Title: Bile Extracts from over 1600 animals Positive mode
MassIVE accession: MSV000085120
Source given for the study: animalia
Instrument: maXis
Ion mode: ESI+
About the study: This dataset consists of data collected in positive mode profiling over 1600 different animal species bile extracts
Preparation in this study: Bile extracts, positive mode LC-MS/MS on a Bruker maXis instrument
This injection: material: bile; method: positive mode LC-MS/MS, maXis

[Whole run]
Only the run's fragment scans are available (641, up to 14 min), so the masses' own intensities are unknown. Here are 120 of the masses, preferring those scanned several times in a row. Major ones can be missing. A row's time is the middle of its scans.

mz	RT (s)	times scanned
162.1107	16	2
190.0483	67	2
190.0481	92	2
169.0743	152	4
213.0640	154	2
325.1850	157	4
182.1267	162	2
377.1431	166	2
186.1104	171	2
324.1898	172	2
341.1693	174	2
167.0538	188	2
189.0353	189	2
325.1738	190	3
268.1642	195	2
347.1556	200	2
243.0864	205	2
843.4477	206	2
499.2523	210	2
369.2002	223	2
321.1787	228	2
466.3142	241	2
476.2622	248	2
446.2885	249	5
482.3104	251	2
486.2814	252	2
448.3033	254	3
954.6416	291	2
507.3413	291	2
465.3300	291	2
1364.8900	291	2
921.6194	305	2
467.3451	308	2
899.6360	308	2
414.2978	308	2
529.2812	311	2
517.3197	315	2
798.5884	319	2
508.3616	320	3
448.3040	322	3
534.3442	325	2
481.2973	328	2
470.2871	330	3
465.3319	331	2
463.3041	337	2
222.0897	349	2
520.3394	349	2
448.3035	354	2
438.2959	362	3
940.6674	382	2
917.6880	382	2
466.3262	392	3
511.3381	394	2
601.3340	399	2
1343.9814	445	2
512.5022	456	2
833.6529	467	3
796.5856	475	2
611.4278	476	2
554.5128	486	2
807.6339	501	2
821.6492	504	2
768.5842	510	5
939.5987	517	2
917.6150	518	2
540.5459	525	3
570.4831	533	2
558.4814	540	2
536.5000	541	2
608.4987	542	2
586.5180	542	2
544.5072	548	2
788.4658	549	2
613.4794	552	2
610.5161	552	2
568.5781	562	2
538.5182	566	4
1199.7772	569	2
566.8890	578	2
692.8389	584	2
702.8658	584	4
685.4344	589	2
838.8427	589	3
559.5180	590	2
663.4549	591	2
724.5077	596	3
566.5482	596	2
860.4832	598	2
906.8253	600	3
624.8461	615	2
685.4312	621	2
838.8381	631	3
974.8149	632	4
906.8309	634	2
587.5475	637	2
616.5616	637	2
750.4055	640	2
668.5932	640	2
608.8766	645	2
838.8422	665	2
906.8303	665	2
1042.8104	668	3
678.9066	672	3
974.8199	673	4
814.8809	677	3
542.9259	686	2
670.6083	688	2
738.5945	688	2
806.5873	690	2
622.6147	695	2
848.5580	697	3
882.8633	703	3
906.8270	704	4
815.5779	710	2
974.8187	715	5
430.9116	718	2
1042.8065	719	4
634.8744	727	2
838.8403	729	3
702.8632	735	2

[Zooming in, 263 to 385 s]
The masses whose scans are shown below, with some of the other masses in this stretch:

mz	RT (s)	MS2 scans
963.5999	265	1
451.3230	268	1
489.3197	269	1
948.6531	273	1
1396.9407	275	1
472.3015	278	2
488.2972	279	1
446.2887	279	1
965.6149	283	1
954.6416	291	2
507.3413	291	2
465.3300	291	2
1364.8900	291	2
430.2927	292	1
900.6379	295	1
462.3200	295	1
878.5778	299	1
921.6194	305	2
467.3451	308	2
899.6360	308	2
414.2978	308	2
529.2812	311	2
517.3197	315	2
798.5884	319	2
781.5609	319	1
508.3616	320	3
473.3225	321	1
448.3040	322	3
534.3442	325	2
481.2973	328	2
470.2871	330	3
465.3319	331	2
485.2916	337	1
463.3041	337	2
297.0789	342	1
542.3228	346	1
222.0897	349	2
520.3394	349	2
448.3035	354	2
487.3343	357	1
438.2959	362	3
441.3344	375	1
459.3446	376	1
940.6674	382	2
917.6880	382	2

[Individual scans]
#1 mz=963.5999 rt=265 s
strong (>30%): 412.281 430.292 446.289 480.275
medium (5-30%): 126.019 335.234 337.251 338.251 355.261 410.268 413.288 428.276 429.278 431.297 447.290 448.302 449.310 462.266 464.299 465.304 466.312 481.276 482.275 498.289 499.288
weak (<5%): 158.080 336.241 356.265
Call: Best ion formula, uncertain: C52H87N2O14+. This ion alone may not settle the call. Confidence 0.67.
Peaks:
498.289 = C22H44NO11+
466.312 = C26H44NO6+
464.299 = C26H42NO6+
462.266 = C22H40NO9+
448.302 = C26H42NO5+
446.289 = C26H40NO5+
430.292 = C26H40NO4+
428.276 = C26H38NO4+
412.281 = C26H38NO3+
355.261 = C24H35O2+
338.251 = C16H36NO6+
337.251 = C24H33O+
335.234 = C24H31O+
158.080 = C7H12NO3+

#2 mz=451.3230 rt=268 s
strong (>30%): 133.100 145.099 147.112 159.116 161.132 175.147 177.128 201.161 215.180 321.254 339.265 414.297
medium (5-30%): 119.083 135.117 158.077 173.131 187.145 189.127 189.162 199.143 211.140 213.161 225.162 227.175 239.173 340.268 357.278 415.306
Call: [M+H]+ of C26H43NO5, probably Glycoursodeoxycholic acid, CC(CCC(=O)NCC(=O)O)C1CCC2C3C(O)CC4CC(O)CCC4(C)C3CCC12C. Confidence 0.78. Likely class: Steroids and steroid derivatives. What was isolated is the M+1 isotope of that ion.

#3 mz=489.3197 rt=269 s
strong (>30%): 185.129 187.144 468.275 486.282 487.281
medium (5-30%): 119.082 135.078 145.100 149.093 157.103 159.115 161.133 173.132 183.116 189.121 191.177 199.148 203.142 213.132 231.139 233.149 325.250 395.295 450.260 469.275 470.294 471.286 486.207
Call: Best ion formula, uncertain: C27H46NaO6+. This ion alone may not settle the call. Confidence 0.53.
Peaks:
395.295 = C27H39O2+
325.250 = C21H34NaO+
233.149 = C13H22NaO2+
203.142 = C14H19O+
199.148 = C15H19+
183.116 = C14H15+
173.132 = C13H17+
159.115 = C12H15+
145.100 = C11H13+

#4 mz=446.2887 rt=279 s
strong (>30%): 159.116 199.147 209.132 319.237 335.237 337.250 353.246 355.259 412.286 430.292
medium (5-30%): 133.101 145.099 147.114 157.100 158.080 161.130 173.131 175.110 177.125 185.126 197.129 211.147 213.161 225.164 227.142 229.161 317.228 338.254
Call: Composition C26H40NO5+; not identified further. Confidence 0.93. Likely class: Steroids and steroid derivatives.
Peaks:
355.259 = C24H35O2+
353.246 = C24H33O2+
337.250 = C24H33O+
335.237 = C24H31O+
319.237 = C24H31+
317.228 = C17H33O5+
227.142 = C16H19O+
225.164 = C17H21+
213.161 = C16H21+
211.147 = C16H19+
209.132 = C16H17+
199.147 = C15H19+
197.129 = C15H17+
177.125 = C12H17O+
175.110 = C12H15O+
173.131 = C13H17+
161.130 = C12H17+
159.116 = C12H15+
158.080 = C7H12NO3+
157.100 = C12H13+
147.114 = C11H15+
145.099 = C11H13+
133.101 = C10H13+

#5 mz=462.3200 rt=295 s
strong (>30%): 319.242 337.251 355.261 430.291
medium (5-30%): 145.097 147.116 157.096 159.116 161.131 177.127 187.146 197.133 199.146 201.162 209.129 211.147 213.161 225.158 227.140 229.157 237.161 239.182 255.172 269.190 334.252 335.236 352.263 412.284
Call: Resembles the [M+H-H2O]+ spectrum of glycohyocholic acid (CC(CCC(=O)NCC(=O)O)C1CCC2C3C(O)C(O)C4CC(O)CCC4(C)C3CCC12C, m/z 448.3057); the precursor differs by +CH2. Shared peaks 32, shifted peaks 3. That gives C27H44NO5+. Likely change: one more CH2 (methylated form or homolog). The formula is firmer than the structure.
Peaks:
430.291 = C26H40NO4+
412.284 = C26H38NO3+
355.261 = C24H35O2+
337.251 = C24H33O+
319.242 = C24H31+
269.190 = C19H25O+
255.172 = C18H23O+
237.161 = C18H21+
229.157 = C16H21O+
227.140 = C16H19O+
213.161 = C16H21+
211.147 = C16H19+
209.129 = C16H17+
201.162 = C15H21+
199.146 = C15H19+
197.133 = C15H17+
187.146 = C14H19+
177.127 = C12H17O+
161.131 = C12H17+
159.116 = C12H15+
147.116 = C11H15+

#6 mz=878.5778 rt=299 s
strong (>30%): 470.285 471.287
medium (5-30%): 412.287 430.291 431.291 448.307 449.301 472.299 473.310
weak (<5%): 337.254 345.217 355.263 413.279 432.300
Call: C50H81NNaO10+; most likely C50H81NO10 as [M+Na]+. No structure assigned. Confidence 0.83. Likely class: Steroids and steroid derivatives. This ion alone may not settle the call.
Peaks:
412.287 = C19H42NO8+
355.263 = C24H35O2+
337.254 = C17H37O6+

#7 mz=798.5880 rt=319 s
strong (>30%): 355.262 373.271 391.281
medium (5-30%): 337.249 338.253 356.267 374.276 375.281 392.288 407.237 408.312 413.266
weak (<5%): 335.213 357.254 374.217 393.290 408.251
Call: Best ion formula, uncertain: C48H80NO8+. This ion alone may not settle the call. Confidence 0.62.
Peaks:
413.266 = C26H37O4+
391.281 = C24H39O4+
373.271 = C24H37O3+
355.262 = C24H35O2+
337.249 = C24H33O+

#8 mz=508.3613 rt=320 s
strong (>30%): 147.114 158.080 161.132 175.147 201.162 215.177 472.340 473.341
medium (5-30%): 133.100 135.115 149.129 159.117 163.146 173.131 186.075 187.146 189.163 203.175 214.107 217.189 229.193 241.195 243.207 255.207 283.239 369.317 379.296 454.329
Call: Level 3: related to the [M+H]+ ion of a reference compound, CC(CCC(O)C(C)C(=O)O)C1CCC2C3C(O)CC4CC(O)CCC4(C)C3CCC12C, with +C2H3NO (+57.0215 Da). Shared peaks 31, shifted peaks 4. Likely C29H49NO6, observed as [M+H]+. The link is tentative.
Peaks:
472.340 = C29H46NO4+
454.329 = C29H44NO3+
283.239 = C21H31+
255.207 = C19H27+
243.207 = C18H27+
241.195 = C18H25+
229.193 = C17H25+
215.177 = C16H23+
214.107 = C10H16NO4+
201.162 = C15H21+
189.163 = C14H21+
187.146 = C14H19+
175.147 = C13H19+
173.131 = C13H17+
163.146 = C12H19+
161.132 = C12H17+
159.117 = C12H15+
147.114 = C11H15+
135.115 = C10H15+
133.100 = C10H13+

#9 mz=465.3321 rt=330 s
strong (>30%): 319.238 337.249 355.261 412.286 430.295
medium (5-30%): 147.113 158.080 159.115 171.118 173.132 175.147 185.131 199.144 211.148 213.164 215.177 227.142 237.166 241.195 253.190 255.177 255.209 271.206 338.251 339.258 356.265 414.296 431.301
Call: Tentatively 7-oxo-glycolithocholate, CC(CCC(=O)NCC(=O)O)C1CCC2C3C(=O)CC4CC(O)CCC4(C)C3CCC12C or a related isomer (C26H41NO5, [M+NH4]+). Confidence 0.51. Likely class: Steroids and steroid derivatives.
Candidates for C26H41NO5 [M+NH4]+, with the chance of each:
7-oxo-glycolithocholate, CC(CCC(=O)NCC(=O)O)C1CCC2C3C(=O)CC4CC(O)CCC4(C)C3CCC12C: 0.33
none of these: 0.67
Peaks:
430.295 = C26H40NO4+
355.261 = C24H35O2+
339.258 = C19H35N2O3+
255.209 = C19H27+
253.190 = C14H25N2O2+
241.195 = C18H25+
237.166 = C11H25O5+
227.142 = C16H19O+
215.177 = C16H23+
213.164 = C16H21+
211.148 = C16H19+
199.144 = C15H19+
185.131 = C14H17+
175.147 = C13H19+
173.132 = C13H17+
159.115 = C12H15+
158.080 = C7H12NO3+

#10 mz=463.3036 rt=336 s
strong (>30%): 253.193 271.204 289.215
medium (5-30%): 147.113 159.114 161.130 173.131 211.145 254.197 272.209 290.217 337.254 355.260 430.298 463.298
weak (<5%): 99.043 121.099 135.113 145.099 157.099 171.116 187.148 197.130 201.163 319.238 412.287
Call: C27H43O6+; most likely C27H42O6 as [M+H]+. No structure assigned. Confidence 0.91.
Peaks:
463.298 = precursor
355.260 = C24H35O2+
337.254 = C17H37O6+
289.215 = C19H29O2+
271.204 = C19H27O+
253.193 = C19H25+
211.145 = C16H19+
201.163 = C15H21+
173.131 = C13H17+
171.116 = C13H15+
161.130 = C12H17+
145.099 = C11H13+
121.099 = C9H13+
99.043 = C5H7O2+

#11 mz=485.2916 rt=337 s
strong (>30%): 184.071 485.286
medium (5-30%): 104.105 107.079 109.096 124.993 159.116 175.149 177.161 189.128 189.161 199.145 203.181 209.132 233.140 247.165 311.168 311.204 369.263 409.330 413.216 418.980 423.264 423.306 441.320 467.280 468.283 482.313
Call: Precursor loses H2O to 467.280. Fragments with one fitting formula: 159.116 C12H15+, 104.105 C5H14NO+. Possible markers: 104.105 (choline).

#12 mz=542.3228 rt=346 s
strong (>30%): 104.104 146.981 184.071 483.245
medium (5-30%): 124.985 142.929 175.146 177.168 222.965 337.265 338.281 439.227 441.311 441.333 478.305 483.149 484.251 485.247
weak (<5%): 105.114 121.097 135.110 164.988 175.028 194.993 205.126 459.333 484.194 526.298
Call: Composition C26H50NNaO7P+; not identified further. Confidence 0.97.
Peaks:
483.245 = C23H41NaO7P+
478.305 = C25H46NNaO4P+
175.146 = C13H19+
146.981 = C2H5NaO4P+

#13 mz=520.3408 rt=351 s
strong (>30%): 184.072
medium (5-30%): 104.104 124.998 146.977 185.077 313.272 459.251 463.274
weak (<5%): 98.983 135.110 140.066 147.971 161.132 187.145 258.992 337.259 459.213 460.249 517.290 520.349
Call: C26H51NO7P+; most likely C26H50NO7P as [M+H]+. No structure assigned. Confidence 0.81. Likely class: Glycerophospholipids.
Peaks:
463.274 = C23H44O7P+
313.272 = C19H37O3+
184.072 = C5H15NO4P+
124.998 = C2H6O4P+

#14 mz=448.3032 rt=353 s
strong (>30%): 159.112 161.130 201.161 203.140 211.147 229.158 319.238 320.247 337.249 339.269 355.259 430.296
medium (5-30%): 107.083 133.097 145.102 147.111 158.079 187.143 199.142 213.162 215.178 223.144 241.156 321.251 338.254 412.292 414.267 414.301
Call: Composition C26H42NO5+; not identified further. Confidence 1.00. Likely class: Steroids and steroid derivatives.
Peaks:
355.259 = C24H35O2+
339.269 = C24H35O+
337.249 = C24H33O+
319.238 = C24H31+
241.156 = C17H21O+
229.158 = C16H21O+
223.144 = C17H19+
215.178 = C16H23+
213.162 = C16H21+
211.147 = C16H19+
203.140 = C14H19O+
201.161 = C15H21+
161.130 = C12H17+
158.079 = C7H12NO3+

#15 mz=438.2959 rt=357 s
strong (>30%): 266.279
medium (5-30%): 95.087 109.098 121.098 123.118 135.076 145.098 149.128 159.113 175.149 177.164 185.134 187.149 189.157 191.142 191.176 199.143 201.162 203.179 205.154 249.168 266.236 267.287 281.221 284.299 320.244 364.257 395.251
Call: Best ion formula, uncertain: C21H45NO6P+. A better scan would help confirm this.

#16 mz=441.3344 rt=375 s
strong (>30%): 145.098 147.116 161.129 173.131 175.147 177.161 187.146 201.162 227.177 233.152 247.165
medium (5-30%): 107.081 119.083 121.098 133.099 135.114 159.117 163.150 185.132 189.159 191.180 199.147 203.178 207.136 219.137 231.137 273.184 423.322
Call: Composition C29H45O3+; not identified further. Confidence 1.00.
Peaks:
423.322 = C29H43O2+
273.184 = C18H25O2+
247.165 = C16H23O2+
233.152 = C15H21O2+
231.137 = C15H19O2+
227.177 = C17H23+
219.137 = C14H19O2+
207.136 = C13H19O2+
203.178 = C15H23+
201.162 = C15H21+
199.147 = C15H19+
187.146 = C14H19+
185.132 = C14H17+
177.161 = C13H21+
175.147 = C13H19+
173.131 = C13H17+
159.117 = C12H15+
147.116 = C11H15+
133.099 = C10H13+
119.083 = C9H11+

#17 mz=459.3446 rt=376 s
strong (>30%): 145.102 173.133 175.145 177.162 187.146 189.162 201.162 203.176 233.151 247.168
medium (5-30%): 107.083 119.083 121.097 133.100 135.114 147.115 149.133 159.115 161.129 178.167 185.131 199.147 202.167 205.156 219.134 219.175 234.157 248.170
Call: C29H47O4+; most likely C29H46O4 as [M+H]+. No structure assigned. Confidence 0.99. Likely class: Prenol lipids.
Peaks:
247.168 = C16H23O2+
233.151 = C15H21O2+
205.156 = C14H21O+
203.176 = C15H23+
201.162 = C15H21+
199.147 = C15H19+
189.162 = C14H21+
187.146 = C14H19+
185.131 = C14H17+
177.162 = C13H21+
175.145 = C13H19+
173.133 = C13H17+
159.115 = C12H15+
147.115 = C11H15+
133.100 = C10H13+

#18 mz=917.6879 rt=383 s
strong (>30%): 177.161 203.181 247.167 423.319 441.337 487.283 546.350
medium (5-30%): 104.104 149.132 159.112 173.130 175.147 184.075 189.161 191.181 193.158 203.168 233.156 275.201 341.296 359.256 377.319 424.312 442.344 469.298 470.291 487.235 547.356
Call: Composition C58H93O8+; not identified further. Confidence 0.94.
Peaks:
487.283 = C32H39O4+
441.337 = C29H45O3+
423.319 = C29H43O2+
359.256 = C23H35O3+
247.167 = C16H23O2+
193.158 = C13H21O+
189.161 = C14H21+
177.161 = C13H21+
175.147 = C13H19+
173.130 = C13H17+
149.132 = C11H17+

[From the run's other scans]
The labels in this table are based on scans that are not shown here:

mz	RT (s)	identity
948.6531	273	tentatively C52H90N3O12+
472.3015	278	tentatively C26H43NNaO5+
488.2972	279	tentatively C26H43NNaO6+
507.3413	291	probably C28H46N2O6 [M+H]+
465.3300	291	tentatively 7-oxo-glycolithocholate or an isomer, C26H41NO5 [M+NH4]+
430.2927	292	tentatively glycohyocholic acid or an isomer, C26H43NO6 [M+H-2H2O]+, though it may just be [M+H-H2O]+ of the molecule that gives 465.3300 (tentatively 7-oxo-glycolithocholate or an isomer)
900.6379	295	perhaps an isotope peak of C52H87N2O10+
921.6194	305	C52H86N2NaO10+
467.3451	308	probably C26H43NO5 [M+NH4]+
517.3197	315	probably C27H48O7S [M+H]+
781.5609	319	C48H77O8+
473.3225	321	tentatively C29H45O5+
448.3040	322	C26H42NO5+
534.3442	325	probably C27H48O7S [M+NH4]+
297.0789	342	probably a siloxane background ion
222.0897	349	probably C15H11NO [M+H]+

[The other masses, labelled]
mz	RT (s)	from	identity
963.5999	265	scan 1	tentatively C52H87N2O14+
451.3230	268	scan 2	perhaps an isotope peak of C26H44NO5+
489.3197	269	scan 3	tentatively C27H46NaO6+
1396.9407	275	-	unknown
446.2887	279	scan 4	C26H40NO5+
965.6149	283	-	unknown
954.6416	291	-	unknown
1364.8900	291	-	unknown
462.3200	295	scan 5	C27H44NO5+
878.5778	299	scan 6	probably C50H81NO10 [M+Na]+
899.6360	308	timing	probably [2M+H]+ of the molecule that gives 467.3451 (C26H43NO5)
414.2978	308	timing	probably [M+H-2H2O]+ of the molecule that gives 467.3451 (C26H43NO5)
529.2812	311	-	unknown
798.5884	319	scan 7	tentatively C48H80NO8+
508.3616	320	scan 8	probably C29H49NO6 [M+H]+
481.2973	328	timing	probably [M+H-2H2O]+ of the molecule that gives 534.3442 (C27H48O7S)
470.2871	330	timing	probably [M+Na]+ of the molecule that gives 465.3319 (tentatively 7-oxo-glycolithocholate or an isomer)
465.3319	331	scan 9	tentatively 7-oxo-glycolithocholate or an isomer, C26H41NO5 [M+NH4]+
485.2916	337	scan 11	unknown
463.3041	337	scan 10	probably C27H42O6 [M+H]+
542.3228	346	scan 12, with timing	probably [M+Na]+ of the molecule that gives 520.3394 (C26H50NO7P)
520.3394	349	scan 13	probably C26H50NO7P [M+H]+
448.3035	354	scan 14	C26H42NO5+
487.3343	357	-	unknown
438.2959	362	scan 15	tentatively C21H45NO6P+
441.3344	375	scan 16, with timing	probably [M+H-H2O]+ of the molecule that gives 459.3446 (C29H46O4)
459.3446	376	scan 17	probably C29H46O4 [M+H]+
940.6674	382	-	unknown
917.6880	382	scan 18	C58H93O8+

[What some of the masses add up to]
- At 308 s, 3 masses probably come from one molecule, C26H43NO5: 467.3451 [M+NH4]+, 414.2978 [M+H-2H2O]+ and 899.6360 [2M+H]+.
- At 325 s, 2 masses probably come from one molecule, C27H48O7S: 534.3442 [M+NH4]+ and 481.2973 [M+H-2H2O]+.
- At 331 s, 2 masses probably come from one molecule, tentatively 7-oxo-glycolithocholate or an isomer (C26H41NO5): 465.3319 [M+NH4]+ and 470.2871 [M+Na]+.
- At 349 s, 2 masses probably come from one molecule, C26H50NO7P: 520.3394 [M+H]+ and 542.3228 [M+Na]+.
- At 376 s, 2 masses probably come from one molecule, C29H46O4: 459.3446 [M+H]+ and 441.3344 [M+H-H2O]+.